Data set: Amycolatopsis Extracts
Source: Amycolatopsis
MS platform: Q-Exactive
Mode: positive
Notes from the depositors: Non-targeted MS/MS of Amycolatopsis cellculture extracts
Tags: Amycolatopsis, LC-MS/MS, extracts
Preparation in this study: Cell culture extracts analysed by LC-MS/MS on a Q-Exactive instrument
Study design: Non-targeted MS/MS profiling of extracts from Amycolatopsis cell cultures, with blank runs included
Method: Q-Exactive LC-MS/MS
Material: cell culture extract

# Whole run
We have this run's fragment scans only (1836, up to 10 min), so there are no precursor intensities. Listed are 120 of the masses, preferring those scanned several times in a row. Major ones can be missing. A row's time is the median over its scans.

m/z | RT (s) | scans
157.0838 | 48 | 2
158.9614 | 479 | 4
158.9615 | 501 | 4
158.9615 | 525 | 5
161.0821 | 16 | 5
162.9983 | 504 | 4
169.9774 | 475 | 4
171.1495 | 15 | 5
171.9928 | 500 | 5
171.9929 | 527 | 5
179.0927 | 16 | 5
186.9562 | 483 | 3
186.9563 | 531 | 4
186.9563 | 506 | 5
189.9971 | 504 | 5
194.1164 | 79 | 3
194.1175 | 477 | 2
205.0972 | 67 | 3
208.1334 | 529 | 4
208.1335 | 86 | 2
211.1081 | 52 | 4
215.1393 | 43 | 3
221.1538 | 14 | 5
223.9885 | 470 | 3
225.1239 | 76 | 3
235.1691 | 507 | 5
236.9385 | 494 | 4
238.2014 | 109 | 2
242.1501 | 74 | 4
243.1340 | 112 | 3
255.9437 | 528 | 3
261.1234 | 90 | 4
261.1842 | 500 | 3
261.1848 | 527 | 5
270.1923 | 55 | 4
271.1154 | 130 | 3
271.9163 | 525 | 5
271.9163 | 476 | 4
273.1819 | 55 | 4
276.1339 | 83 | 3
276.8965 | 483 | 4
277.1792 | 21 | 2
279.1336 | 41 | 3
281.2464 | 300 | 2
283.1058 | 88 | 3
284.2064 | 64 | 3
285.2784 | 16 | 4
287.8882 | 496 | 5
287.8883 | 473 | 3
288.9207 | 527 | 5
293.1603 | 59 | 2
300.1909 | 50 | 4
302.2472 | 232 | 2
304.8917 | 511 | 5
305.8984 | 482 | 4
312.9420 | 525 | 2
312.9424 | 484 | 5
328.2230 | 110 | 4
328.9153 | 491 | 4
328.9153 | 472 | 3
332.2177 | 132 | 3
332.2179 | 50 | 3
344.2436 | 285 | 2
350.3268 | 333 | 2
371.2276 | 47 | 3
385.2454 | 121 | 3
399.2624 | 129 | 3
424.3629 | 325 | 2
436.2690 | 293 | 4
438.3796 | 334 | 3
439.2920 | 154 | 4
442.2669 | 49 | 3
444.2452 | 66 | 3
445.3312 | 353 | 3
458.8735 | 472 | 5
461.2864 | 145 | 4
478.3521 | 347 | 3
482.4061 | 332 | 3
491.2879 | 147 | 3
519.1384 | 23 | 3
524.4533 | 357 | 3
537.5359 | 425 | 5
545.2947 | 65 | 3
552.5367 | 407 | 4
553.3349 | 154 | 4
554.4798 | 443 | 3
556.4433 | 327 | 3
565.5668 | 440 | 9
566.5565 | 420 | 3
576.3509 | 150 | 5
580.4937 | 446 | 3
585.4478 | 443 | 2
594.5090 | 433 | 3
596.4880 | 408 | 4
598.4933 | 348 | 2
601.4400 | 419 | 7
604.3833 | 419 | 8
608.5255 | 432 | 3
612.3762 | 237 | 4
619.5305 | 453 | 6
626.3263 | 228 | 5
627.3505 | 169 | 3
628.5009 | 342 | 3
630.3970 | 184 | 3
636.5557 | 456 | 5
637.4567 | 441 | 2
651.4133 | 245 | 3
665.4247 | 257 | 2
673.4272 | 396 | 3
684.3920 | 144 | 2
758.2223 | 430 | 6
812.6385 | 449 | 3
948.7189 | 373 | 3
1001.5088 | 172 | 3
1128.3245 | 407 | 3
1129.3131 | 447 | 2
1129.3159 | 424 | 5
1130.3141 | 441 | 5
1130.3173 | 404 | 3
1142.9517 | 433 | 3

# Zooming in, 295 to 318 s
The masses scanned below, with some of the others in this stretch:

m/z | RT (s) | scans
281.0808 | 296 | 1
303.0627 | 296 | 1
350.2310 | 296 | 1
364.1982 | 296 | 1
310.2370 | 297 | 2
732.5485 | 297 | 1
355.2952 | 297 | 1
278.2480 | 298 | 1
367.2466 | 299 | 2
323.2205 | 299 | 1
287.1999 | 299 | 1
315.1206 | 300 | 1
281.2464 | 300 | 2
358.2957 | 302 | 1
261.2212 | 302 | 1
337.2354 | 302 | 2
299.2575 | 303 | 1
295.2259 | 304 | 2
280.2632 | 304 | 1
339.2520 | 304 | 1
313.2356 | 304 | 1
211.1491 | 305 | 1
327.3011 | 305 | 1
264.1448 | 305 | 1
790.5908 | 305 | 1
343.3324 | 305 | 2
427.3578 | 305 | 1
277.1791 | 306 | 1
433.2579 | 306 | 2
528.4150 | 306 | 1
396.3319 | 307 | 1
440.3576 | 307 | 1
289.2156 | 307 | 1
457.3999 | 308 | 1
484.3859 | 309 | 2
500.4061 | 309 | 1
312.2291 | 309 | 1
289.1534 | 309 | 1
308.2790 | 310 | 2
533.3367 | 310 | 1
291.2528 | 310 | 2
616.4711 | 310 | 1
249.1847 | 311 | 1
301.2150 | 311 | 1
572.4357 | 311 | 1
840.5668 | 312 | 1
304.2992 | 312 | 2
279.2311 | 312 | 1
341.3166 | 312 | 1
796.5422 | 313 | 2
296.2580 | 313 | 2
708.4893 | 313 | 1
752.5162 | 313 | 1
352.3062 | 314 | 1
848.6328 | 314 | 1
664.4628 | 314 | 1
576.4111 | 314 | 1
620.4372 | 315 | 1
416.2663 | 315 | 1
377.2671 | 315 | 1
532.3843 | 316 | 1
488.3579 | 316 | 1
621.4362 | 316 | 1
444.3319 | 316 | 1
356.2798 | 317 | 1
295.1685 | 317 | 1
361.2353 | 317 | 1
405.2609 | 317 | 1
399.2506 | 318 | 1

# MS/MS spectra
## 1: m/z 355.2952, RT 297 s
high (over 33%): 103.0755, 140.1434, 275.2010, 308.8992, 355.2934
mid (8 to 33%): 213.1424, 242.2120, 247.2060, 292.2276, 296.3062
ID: C20H39N2O3+; most likely C20H38N2O3 as [M+H]+. No structure assigned. This scan alone may not settle the call. Confidence 0.76.
Assigned peaks: 103.0755: C5H11O2+; 140.1434: C9H18N+; 242.2120: C14H28NO2+; 247.2060: C17H27O+; 292.2276: C18H30NO2+; 355.2934: C20H39N2O3+ precursor

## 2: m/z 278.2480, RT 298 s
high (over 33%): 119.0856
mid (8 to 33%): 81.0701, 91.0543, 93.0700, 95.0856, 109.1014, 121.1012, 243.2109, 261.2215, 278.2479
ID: Composition C18H32NO+; not identified further. Confidence 0.94.
Assigned peaks: 81.0701: C6H9+; 91.0543: C7H7+; 93.0700: C7H9+; 95.0856: C7H11+; 109.1014: C8H13+; 119.0856: C9H11+; 121.1012: C9H13+; 243.2109: C18H27+ (loss of H2O + NH3); 261.2215: C18H29O+ (loss of NH3); 278.2479: C18H32NO+ precursor

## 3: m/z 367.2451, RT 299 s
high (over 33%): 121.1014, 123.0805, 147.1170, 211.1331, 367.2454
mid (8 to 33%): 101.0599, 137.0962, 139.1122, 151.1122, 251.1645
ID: Best ion formula, uncertain: C19H36NaO5+. Another ion of the same compound would help confirm this. Confidence 0.81.
Assigned peaks: 101.0599: C5H9O2+; 121.1014: C9H13+; 123.0805: C8H11O+; 137.0962: C9H13O+; 139.1122: C9H15O+; 147.1170: C11H15+; 151.1122: C10H15O+; 211.1331: C12H19O3+; 367.2454: C19H36NaO5+ precursor

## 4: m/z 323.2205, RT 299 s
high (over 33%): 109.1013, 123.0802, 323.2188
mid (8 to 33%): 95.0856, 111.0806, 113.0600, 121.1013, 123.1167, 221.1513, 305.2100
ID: Composition C19H31O4+; not identified further. Confidence 0.99.
Assigned peaks: 95.0856: C7H11+; 109.1013: C8H13+; 111.0806: C7H11O+; 113.0600: C6H9O2+; 121.1013: C9H13+; 123.0802: C8H11O+; 123.1167: C9H15+; 305.2100: C19H29O3+ (loss of H2O); 323.2188: C19H31O4+ precursor

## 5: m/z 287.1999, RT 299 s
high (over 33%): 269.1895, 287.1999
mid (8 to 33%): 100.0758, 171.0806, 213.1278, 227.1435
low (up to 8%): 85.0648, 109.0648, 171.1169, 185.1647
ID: C19H27O2+; most likely C19H26O2 as [M+H]+. No structure assigned. Confidence 0.84.
Assigned peaks: 85.0648: C5H9O+; 109.0648: C7H9O+; 171.0806: C12H11O+; 171.1169: C13H15+; 213.1278: C15H17O+ (loss of C4H10O); 227.1435: C16H19O+ (loss of C3H8O); 269.1895: C19H25O+ (loss of H2O); 287.1999: C19H27O2+ precursor
Ranked candidates for C19H26O2 [M+H]+: 19-Nor-4-hydroxyabieta-8,11,13-trien-7-one, CC(C)c1ccc2c(c1)C(=O)CC1C(C)(O)CCCC21C 0.15; not listed 0.85

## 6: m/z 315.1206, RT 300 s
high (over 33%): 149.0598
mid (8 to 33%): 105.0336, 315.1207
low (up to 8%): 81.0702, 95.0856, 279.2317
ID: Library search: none. Formula candidates: C16H20NaO5+ 0.13. By mass alone: 95.0856 C7H11+.

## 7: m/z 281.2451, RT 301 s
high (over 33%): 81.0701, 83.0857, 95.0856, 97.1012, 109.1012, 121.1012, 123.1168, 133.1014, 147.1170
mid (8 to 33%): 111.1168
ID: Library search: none. Formula: undetermined. By mass alone: 81.0701 C6H9+.

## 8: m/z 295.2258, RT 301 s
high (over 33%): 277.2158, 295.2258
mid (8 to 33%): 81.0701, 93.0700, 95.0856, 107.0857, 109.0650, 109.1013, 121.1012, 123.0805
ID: Level 3: related to the [M+H]+ ion of 8-[3-oxo-2-[(E)-pent-2-enyl]cyclopenten-1-yl]octanoic acid, CCC=CCC1=C(CCCCCCCC(=O)O)CCC1=O, with +H2 (+2.0157 Da). 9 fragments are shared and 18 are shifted. So [M+H]+ of C18H30O3. The link is tentative.
Assigned peaks: 81.0701: C6H9+; 93.0700: C7H9+; 95.0856: C7H11+; 107.0857: C8H11+; 109.0650: C7H9O+; 109.1013: C8H13+; 121.1012: C9H13+; 123.0805: C8H11O+; 277.2158: C18H29O2+ (loss of H2O); 295.2258: C18H31O3+ precursor

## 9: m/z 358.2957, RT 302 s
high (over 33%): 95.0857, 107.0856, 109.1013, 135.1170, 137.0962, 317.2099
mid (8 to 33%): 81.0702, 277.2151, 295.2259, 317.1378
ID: Best ion formula, uncertain: C20H40NO4+. This spectrum alone may not be enough to confirm it. Confidence 0.67.
Assigned peaks: 81.0702: C6H9+; 95.0857: C7H11+; 107.0856: C8H11+; 109.1013: C8H13+; 135.1170: C10H15+; 137.0962: C9H13O+; 277.2151: C18H29O2+; 295.2259: C18H31O3+

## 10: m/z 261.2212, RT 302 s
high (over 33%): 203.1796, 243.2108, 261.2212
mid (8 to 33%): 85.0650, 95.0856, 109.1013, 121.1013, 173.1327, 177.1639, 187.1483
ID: Composition C18H29O+; not identified further. Confidence 1.00.
Assigned peaks: 85.0650: C5H9O+; 95.0856: C7H11+; 109.1013: C8H13+; 121.1013: C9H13+; 173.1327: C13H17+ (loss of C5H12O); 177.1639: C13H21+ (loss of C5H8O); 187.1483: C14H19+ (loss of C4H10O); 203.1796: C15H23+ (loss of C3H6O); 243.2108: C18H27+ (loss of H2O); 261.2212: C18H29O+ precursor

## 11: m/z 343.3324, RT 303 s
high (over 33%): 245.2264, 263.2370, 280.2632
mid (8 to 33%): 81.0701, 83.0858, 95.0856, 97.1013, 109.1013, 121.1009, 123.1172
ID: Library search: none. Formula candidates: C20H43N2O2+ 0.17. By mass alone: 123.1172 C9H15+, 121.1009 C9H13+, 109.1013 C8H13+, 97.1013 C7H13+, 95.0856 C7H11+, 83.0858 C6H11+, 81.0701 C6H9+.

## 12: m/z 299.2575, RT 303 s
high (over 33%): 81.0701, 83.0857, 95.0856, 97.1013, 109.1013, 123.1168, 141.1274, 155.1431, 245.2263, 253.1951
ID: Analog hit: FA 18:2 | [M+H]+ | delta +18.0106 | +H2O. (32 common, 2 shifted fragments) Ion formula C18H35O3+. The scaffold is a hypothesis.
Assigned peaks: 81.0701: C6H9+; 83.0857: C6H11+; 95.0856: C7H11+; 97.1013: C7H13+; 109.1013: C8H13+; 123.1168: C9H15+; 141.1274: C9H17O+; 155.1431: C10H19O+; 245.2263: C18H29+ (loss of 3 H2O)

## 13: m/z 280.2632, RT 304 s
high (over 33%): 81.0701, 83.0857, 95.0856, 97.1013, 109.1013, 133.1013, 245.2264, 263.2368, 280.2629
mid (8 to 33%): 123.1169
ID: Composition C18H34NO+; not identified further. Confidence 0.99. Likely class: Fatty Acyls.
Assigned peaks: 81.0701: C6H9+; 83.0857: C6H11+; 95.0856: C7H11+; 97.1013: C7H13+; 109.1013: C8H13+; 123.1169: C9H15+; 133.1013: C10H13+; 245.2264: C18H29+ (loss of H2O + NH3); 263.2368: C18H31O+ (loss of NH3); 280.2629: C18H34NO+ precursor

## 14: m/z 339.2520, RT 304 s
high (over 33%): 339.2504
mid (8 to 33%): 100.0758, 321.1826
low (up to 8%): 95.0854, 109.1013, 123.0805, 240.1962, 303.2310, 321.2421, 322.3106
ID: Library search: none. Formula: undetermined. By mass alone: 123.0805 C8H11O+, 109.1013 C8H13+, 100.0758 C5H10NO+, 95.0854 C7H11+.

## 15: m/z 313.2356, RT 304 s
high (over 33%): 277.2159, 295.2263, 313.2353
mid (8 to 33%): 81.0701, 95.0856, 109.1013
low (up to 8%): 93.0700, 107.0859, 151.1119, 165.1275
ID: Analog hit: FA 18:2;O | [M+H]+ | delta +15.9949 | +O. 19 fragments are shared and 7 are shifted. Ion C18H33O4+, neutral C18H32O4. Treat the relationship as a lead only.
Assigned peaks: 81.0701: C6H9+; 93.0700: C7H9+; 95.0856: C7H11+; 107.0859: C8H11+; 109.1013: C8H13+; 151.1119: C10H15O+; 165.1275: C11H17O+; 277.2159: C18H29O2+ (loss of 2 H2O); 295.2263: C18H31O3+ (loss of H2O); 313.2353: C18H33O4+ precursor

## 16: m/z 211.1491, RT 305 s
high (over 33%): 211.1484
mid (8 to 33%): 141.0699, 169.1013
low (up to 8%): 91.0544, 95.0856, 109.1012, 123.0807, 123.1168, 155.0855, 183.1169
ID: Composition C16H19+; not identified further. Confidence 0.98.
Assigned peaks: 91.0544: C7H7+; 95.0856: C7H11+; 109.1012: C8H13+; 123.1168: C9H15+ (loss of C7H4); 141.0699: C11H9+ (loss of C5H10); 155.0855: C12H11+ (loss of C4H8); 169.1013: C13H13+ (loss of C3H6); 183.1169: C14H15+ (loss of C2H4); 211.1484: C16H19+ precursor

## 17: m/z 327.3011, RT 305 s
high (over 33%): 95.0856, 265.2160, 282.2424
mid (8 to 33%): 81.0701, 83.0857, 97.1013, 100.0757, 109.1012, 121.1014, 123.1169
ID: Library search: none. Formula candidates: C19H39N2O2+ 0.17. Mass differences fit C2H7N to 282.2424. By mass alone: 123.1169 C9H15+, 121.1014 C9H13+, 109.1012 C8H13+, 100.0757 C5H10NO+, 97.1013 C7H13+, 95.0856 C7H11+, 83.0857 C6H11+, 81.0701 C6H9+.

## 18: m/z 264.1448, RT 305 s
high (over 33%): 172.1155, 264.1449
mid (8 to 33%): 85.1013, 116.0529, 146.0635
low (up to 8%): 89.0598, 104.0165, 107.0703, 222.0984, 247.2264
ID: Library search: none. Formula candidates: C12H26NOS2+ 0.08. Mass differences fit C3H6 to 222.0984. By mass alone: 107.0703 C4H11O3+, 89.0598 C4H9O2+, 85.1013 C6H13+.

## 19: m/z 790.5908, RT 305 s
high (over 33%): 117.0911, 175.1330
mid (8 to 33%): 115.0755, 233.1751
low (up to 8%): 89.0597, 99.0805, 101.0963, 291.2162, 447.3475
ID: [M+NH4]+ of C39H80O14, probably CC(O)COC(C)COC(C)COC(C)COC(C)COC(C)COC(C)COC(C)COC(C)COC(C)COC(C)COC(C)COC(C)CO. Confidence 0.76. Likely class: Organooxygen compounds.
Assigned peaks: 89.0597: C4H9O2+ (piece *COC(C)CO); 99.0805: C6H11O+; 101.0963: C6H13O+; 115.0755: C6H11O2+; 117.0911: C6H13O2+; 175.1330: C9H19O3+; 233.1751: C12H25O4+; 291.2162: C15H31O5+
Ranked candidates for C39H80O14 [M+NH4]+: CC(O)COC(C)COC(C)COC(C)COC(C)COC(C)COC(C)COC(C)COC(C)COC(C)COC(C)COC(C)COC(C)CO 0.76; not listed 0.24

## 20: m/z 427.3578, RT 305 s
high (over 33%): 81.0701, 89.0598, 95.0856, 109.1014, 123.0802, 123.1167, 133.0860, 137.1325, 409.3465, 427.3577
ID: C29H47O2+; most likely C29H46O2 as [M+H]+. No structure assigned. Confidence 0.84.
Assigned peaks: 81.0701: C6H9+; 95.0856: C7H11+; 109.1014: C8H13+; 123.0802: C8H11O+; 123.1167: C9H15+; 137.1325: C10H17+; 409.3465: C29H45O+ (loss of H2O); 427.3577: C29H47O2+ precursor

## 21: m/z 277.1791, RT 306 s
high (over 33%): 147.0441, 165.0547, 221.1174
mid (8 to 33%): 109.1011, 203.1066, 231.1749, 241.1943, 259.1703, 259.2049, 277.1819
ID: Composition C17H25O3+; not identified further. Confidence 1.00.
Assigned peaks: 109.1011: C8H13+; 147.0441: C9H7O2+; 165.0547: C9H9O3+; 203.1066: C13H15O2+ (loss of C4H10O); 221.1174: C13H17O3+ (loss of C4H8); 231.1749: C16H23O+ (loss of CH2O2); 259.1703: C17H23O2+ (loss of H2O); 277.1819: C17H25O3+ precursor

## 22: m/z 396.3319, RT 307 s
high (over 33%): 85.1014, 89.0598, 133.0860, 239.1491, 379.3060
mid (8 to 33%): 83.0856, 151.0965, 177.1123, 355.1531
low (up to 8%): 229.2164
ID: C20H46NO6+; most likely C20H42O6 as [M+NH4]+. No structure assigned. Confidence 0.95. Likely class: Organooxygen compounds.
Assigned peaks: 83.0856: C6H11+; 85.1014: C6H13+; 89.0598: C4H9O2+; 133.0860: C6H13O3+; 151.0965: C6H15O4+; 177.1123: C8H17O4+; 239.1491: C10H23O6+; 379.3060: C20H43O6+ (loss of NH3)
Ranked candidates for C20H42O6 [M+NH4]+: 2-[2-[2-[2-(2-decoxyethoxy)ethoxy]ethoxy]ethoxy]ethanol, CCCCCCCCCCOCCOCCOCCOCCOCCO 0.52; CCCCC(C)CCCCOCCOCCOCCOCCOCCO 0.06; CCCCCCC(C)CCOCCOCCOCCOCCOCCO 0.05; CC(C)CCCCCCCOCCOCCOCCOCCOCCO 0.04; CCCCCC(C)CCCOCCOCCOCCOCCOCCO 0.04; not listed 0.29

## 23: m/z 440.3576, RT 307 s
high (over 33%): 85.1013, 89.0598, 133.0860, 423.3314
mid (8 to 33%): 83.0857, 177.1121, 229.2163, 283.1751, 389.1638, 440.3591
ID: C22H50NO7+; most likely C22H46O7 as [M+NH4]+. No structure assigned. Confidence 0.98. Likely class: Organooxygen compounds.
Assigned peaks: 83.0857: C6H11+; 85.1013: C6H13+; 89.0598: C4H9O2+; 133.0860: C6H13O3+; 177.1121: C8H17O4+; 229.2163: C14H29O2+; 283.1751: C12H27O7+; 423.3314: C22H47O7+ (loss of NH3); 440.3591: C22H50NO7+ precursor
Ranked candidates for C22H46O7 [M+NH4]+: CCCCCCCCCCOCCOCCOCCOCCOCCOCCO 0.45; CC(C)CCCCCCCOCCOCCOCCOCCOCCOCCO 0.06; not listed 0.49

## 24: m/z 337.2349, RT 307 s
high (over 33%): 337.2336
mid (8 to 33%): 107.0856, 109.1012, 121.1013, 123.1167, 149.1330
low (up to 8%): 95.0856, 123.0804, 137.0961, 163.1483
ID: Best ion formula, uncertain: C18H34NaO4+. This spectrum alone may not be enough to confirm it. Confidence 0.65.
Assigned peaks: 95.0856: C7H11+; 107.0856: C8H11+; 109.1012: C8H13+; 121.1013: C9H13+; 123.0804: C8H11O+; 123.1167: C9H15+; 137.0961: C9H13O+; 149.1330: C11H17+; 163.1483: C12H19+; 337.2336: C18H34NaO4+ precursor

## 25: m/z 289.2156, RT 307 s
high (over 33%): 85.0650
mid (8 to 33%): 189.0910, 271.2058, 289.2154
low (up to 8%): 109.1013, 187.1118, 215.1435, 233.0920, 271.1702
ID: Composition C19H29O2+; not identified further. Confidence 1.00.
Assigned peaks: 85.0650: C5H9O+; 109.1013: C8H13+; 187.1118: C13H15O+; 189.0910: C12H13O2+; 215.1435: C15H19O+ (loss of C4H10O); 271.2058: C19H27O+ (loss of H2O); 289.2154: C19H29O2+ precursor

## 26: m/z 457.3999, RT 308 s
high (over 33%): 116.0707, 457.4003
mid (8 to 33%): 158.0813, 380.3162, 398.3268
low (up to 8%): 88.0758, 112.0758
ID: Composition C26H53N2O4+; not identified further. Confidence 0.99.
Assigned peaks: 88.0758: C4H10NO+; 112.0758: C6H10NO+; 116.0707: C5H10NO2+; 158.0813: C7H12NO3+; 380.3162: C23H42NO3+; 398.3268: C23H44NO4+ (loss of C3H9N); 457.4003: C26H53N2O4+ precursor

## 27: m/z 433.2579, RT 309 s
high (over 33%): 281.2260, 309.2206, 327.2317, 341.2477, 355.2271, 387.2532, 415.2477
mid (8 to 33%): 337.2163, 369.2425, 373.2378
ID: Composition C25H37O6+; not identified further. Confidence 0.99.
Assigned peaks: 281.2260: C21H29+; 309.2206: C22H29O+; 327.2317: C22H31O2+; 337.2163: C23H29O2+; 341.2477: C23H33O2+ (loss of C2H4O4); 355.2271: C23H31O3+ (loss of C2H6O3); 369.2425: C24H33O3+ (loss of CH2O2 + H2O); 373.2378: C23H33O4+ (loss of C2H4O2); 387.2532: C24H35O4+ (loss of CH2O2); 415.2477: C25H35O5+ (loss of H2O)

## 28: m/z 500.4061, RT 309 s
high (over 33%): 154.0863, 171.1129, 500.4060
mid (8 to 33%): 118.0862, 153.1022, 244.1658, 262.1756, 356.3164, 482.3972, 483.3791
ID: Formula C27H53N3O5 ([M+H]+), rings plus double bonds: 3. No structure assigned.
Assigned peaks: 118.0862: C5H12NO2+; 153.1022: C8H13N2O+; 154.0863: C8H12NO2+; 171.1129: C8H15N2O2+; 244.1658: C11H22N3O3+; 262.1756: C11H24N3O4+; 356.3164: C21H42NO3+; 482.3972: C27H52N3O4+ (loss of H2O); 483.3791: C27H51N2O5+ (loss of NH3); 500.4060: C27H54N3O5+ precursor

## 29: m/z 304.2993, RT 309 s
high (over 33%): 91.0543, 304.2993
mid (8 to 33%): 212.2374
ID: [M]+ of C21H38N; a weak lead is Benzododecinium, CCCCCCCCCCCC[N+](C)(C)Cc1ccccc1 or something close to it. Confidence 0.63. Likely class: Benzene and substituted derivatives.
Assigned peaks: 91.0543: C7H7+; 212.2374: C14H30N+ (loss of C7H8); 304.2993: C21H38N+ precursor

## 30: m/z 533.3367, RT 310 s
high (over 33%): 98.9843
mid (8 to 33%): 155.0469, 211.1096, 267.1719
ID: Composition C24H55O8P2+; not identified further. Confidence 0.99. Likely class: Organic phosphoric acids and derivatives.
Assigned peaks: 98.9843: H4O4P+; 155.0469: C4H12O4P+; 211.1096: C8H20O4P+; 267.1719: C12H28O4P+

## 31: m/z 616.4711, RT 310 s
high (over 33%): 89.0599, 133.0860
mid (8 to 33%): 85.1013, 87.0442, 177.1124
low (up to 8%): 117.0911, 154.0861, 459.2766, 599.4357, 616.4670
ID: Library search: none. Formula: undetermined. By mass alone: 133.0860 C6H13O3+, 117.0911 C6H13O2+, 89.0599 C4H9O2+, 87.0442 C4H7O2+, 85.1013 C6H13+. Possible markers: 133.0860 (polyethylene glycol unit), 89.0599 (polyethylene glycol unit).

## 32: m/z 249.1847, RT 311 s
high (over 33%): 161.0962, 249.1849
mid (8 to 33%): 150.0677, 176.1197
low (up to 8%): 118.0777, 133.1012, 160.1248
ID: Best ion formula, uncertain: C16H25O2+. Confidence 0.86.
Assigned peaks: 133.1012: C10H13+; 150.0677: C9H10O2+•; 161.0962: C11H13O+ (loss of C5H12O); 176.1197: C12H16O+•; 249.1849: C16H25O2+ precursor

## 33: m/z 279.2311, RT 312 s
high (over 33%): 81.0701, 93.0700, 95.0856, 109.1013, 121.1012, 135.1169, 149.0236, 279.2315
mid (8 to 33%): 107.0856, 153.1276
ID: Composition C18H31O2+; not identified further. Confidence 1.00. Likely class: Fatty Acyls.
Assigned peaks: 81.0701: C6H9+; 93.0700: C7H9+; 95.0856: C7H11+; 107.0856: C8H11+; 109.1013: C8H13+; 121.1012: C9H13+; 135.1169: C10H15+; 153.1276: C10H17O+; 279.2315: C18H31O2+ precursor

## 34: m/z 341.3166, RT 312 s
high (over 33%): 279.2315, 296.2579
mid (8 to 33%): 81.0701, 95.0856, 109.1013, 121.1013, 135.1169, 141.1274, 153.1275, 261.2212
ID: Best ion formula, uncertain: C20H41N2O2+. This scan alone may not settle the call. Confidence 0.72.
Assigned peaks: 81.0701: C6H9+; 95.0856: C7H11+; 109.1013: C8H13+; 121.1013: C9H13+; 135.1169: C10H15+; 141.1274: C9H17O+; 153.1275: C10H17O+; 296.2579: C18H34NO2+ (loss of C2H7N)

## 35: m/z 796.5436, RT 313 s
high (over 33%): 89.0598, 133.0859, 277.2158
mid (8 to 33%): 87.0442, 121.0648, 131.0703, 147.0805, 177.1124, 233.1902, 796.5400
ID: C40H78NO14+; most likely C40H74O14 as [M+NH4]+. No structure assigned. Confidence 0.97. Likely class: Benzene and substituted derivatives.
Assigned peaks: 87.0442: C4H7O2+; 89.0598: C4H9O2+; 121.0648: C8H9O+; 131.0703: C6H11O3+; 133.0859: C6H13O3+; 147.0805: C10H11O+; 177.1124: C8H17O4+; 233.1902: C16H25O+; 277.2158: C18H29O2+; 796.5400: C40H78NO14+ precursor
Ranked candidates for C40H74O14 [M+NH4]+: Triton X-100.13, CC(C)(C)CC(C)(C)c1ccc(OCCOCCOCCOCCOCCOCCOCCOCCOCCOCCOCCOCCOCCO)cc1 0.48; CCCCCCCCc1ccc(OCCOCCOCCOCCOCCOCCOCCOCCOCCOCCOCCOCCOCCO)cc1 0.15; not listed 0.37

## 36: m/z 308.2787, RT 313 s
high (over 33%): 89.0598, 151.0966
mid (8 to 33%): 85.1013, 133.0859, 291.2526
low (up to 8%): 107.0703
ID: [M+NH4]+ of C16H34O4; a weak lead is 2-[2-(2-decoxyethoxy)ethoxy]ethanol, CCCCCCCCCCOCCOCCOCCO or something close to it. Confidence 0.56. Likely class: Organooxygen compounds.
Assigned peaks: 85.1013: C6H13+; 107.0703: C4H11O3+; 151.0966: C6H15O4+; 291.2526: C16H35O4+ (loss of NH3)

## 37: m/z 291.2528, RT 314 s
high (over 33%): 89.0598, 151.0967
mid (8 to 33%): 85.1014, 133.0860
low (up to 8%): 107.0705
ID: Comes out with scan 36, and together they fit one molecule, C16H34O4, as [M+NH4]+ there and [M+H]+ here. The ion is then C16H35O4+.
Assigned peaks: 85.1014: C6H13+; 107.0705: C4H11O3+; 151.0967: C6H15O4+

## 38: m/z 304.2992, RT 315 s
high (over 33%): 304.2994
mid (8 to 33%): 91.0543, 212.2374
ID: Benzododecinium, CCCCCCCCCCCC[N+](C)(C)Cc1ccccc1 or a close isomer (C21H38N, [M]+). Confidence 0.96. Likely class: Benzene and substituted derivatives.
Assigned peaks: 91.0543: C7H7+; 212.2374: C14H30N+ (loss of C7H8); 304.2994: C21H38N+ precursor
Ranked candidates for C21H38N [M]+: Benzododecinium, CCCCCCCCCCCC[N+](C)(C)Cc1ccccc1 0.49; not listed 0.51

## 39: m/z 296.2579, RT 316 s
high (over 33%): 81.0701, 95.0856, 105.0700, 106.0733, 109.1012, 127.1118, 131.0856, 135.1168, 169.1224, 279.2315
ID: Best ion formula, uncertain: C18H34NO2+. Confidence 0.86.
Assigned peaks: 81.0701: C6H9+; 95.0856: C7H11+; 105.0700: C8H9+; 109.1012: C8H13+; 127.1118: C8H15O+; 131.0856: C10H11+; 135.1168: C10H15+; 169.1224: C10H17O2+; 279.2315: C18H31O2+ (loss of NH3)

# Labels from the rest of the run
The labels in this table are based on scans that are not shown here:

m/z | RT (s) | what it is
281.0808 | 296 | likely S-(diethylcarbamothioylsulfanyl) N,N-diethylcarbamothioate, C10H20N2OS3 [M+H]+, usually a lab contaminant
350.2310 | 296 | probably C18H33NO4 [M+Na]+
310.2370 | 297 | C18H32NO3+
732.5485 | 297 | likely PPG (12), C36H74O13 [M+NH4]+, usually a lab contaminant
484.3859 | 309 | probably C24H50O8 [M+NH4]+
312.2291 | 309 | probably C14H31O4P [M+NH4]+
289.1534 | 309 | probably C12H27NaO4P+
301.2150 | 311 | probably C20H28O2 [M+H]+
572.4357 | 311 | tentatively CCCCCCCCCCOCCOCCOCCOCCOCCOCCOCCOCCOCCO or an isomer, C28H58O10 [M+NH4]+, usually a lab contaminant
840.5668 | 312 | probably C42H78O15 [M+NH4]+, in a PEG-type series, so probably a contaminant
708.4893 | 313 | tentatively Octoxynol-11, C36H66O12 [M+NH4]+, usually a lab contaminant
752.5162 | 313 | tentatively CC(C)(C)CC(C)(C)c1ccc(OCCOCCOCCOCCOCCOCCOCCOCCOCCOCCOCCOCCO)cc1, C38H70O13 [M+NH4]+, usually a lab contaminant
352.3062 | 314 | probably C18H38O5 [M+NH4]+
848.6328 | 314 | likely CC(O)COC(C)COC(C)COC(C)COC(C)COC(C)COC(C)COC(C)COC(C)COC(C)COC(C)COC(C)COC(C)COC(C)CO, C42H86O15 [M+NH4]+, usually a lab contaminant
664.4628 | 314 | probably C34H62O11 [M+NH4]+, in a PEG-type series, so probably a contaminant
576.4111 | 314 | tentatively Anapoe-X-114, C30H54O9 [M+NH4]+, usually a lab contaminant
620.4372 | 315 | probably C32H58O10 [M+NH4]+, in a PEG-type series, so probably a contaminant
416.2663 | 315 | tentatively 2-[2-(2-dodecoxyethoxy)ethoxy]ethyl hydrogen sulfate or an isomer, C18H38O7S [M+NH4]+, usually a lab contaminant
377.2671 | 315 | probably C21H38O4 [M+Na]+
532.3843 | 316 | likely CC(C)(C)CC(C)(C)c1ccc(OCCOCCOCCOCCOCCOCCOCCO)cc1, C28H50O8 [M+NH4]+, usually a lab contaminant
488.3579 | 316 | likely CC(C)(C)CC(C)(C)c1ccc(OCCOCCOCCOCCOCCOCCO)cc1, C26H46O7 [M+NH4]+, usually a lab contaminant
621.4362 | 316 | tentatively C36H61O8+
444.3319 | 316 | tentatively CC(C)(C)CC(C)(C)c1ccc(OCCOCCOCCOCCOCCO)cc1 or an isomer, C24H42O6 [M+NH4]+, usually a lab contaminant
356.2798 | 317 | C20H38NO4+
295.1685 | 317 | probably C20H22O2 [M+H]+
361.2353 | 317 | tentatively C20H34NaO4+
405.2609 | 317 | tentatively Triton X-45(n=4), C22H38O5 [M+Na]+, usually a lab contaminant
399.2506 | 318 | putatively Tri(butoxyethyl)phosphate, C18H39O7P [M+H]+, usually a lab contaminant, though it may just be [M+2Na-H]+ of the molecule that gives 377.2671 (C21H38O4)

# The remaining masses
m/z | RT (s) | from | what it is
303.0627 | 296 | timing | probably [M+Na]+ of the molecule that gives 281.0808 (C10H20N2OS3), usually a lab contaminant
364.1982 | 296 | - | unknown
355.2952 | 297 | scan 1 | probably C20H38N2O3 [M+H]+
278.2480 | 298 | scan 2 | C18H32NO+
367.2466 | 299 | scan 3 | tentatively C19H36NaO5+
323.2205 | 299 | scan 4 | C19H31O4+
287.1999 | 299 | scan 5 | probably C19H26O2 [M+H]+
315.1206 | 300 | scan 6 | unknown
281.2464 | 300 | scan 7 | unknown
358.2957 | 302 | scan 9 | tentatively C20H40NO4+
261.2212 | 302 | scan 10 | C18H29O+
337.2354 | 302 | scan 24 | tentatively C18H34NaO4+
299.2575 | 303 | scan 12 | C18H35O3+
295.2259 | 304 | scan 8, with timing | probably [M+H-H2O]+ of the molecule that gives 313.2356 (C18H32O4)
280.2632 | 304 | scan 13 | C18H34NO+
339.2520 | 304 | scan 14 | unknown
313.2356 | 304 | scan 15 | probably C18H32O4 [M+H]+
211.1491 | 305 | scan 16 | C16H19+
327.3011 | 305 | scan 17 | unknown
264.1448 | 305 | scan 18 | unknown
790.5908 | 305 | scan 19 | likely CC(O)COC(C)COC(C)COC(C)COC(C)COC(C)COC(C)COC(C)COC(C)COC(C)COC(C)COC(C)COC(C)CO, C39H80O14 [M+NH4]+, usually a lab contaminant
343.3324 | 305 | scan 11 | unknown
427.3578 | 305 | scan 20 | probably C29H46O2 [M+H]+
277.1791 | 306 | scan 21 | C17H25O3+
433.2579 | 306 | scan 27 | C25H37O6+
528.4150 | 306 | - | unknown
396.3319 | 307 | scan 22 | probably C20H42O6 [M+NH4]+
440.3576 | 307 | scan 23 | probably C22H46O7 [M+NH4]+
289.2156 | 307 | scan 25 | C19H29O2+
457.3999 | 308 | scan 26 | C26H53N2O4+
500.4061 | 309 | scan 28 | probably C27H53N3O5 [M+H]+
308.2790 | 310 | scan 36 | tentatively 2-[2-(2-decoxyethoxy)ethoxy]ethanol or an isomer, C16H34O4 [M+NH4]+, usually a lab contaminant
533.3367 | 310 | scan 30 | C24H55O8P2+
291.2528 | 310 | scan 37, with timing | probably [M+H]+ of the molecule that gives 308.2790 (tentatively 2-[2-(2-decoxyethoxy)ethoxy]ethanol or an isomer), usually a lab contaminant
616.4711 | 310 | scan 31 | unknown
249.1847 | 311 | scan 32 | tentatively C16H25O2+
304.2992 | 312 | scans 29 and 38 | Benzododecinium or an isomer, C21H38N [M]+, usually a lab contaminant
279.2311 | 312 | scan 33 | C18H31O2+
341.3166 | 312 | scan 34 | tentatively C20H41N2O2+
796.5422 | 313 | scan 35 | probably C40H74O14 [M+NH4]+, in a PEG-type series, so probably a contaminant
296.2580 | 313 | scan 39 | tentatively C18H34NO2+

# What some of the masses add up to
- At 296 s, 2 masses probably come from one molecule, likely S-(diethylcarbamothioylsulfanyl) N,N-diethylcarbamothioate (C10H20N2OS3), usually a lab contaminant: 281.0808 [M+H]+ and 303.0627 [M+Na]+.
- At 304 s, 2 masses probably come from one molecule, C18H32O4: 313.2356 [M+H]+ and 295.2259 [M+H-H2O]+.
- At 310 s, 2 masses probably come from one molecule, tentatively 2-[2-(2-decoxyethoxy)ethoxy]ethanol or an isomer (C16H34O4), usually a lab contaminant: 308.2790 [M+NH4]+ and 291.2528 [M+H]+.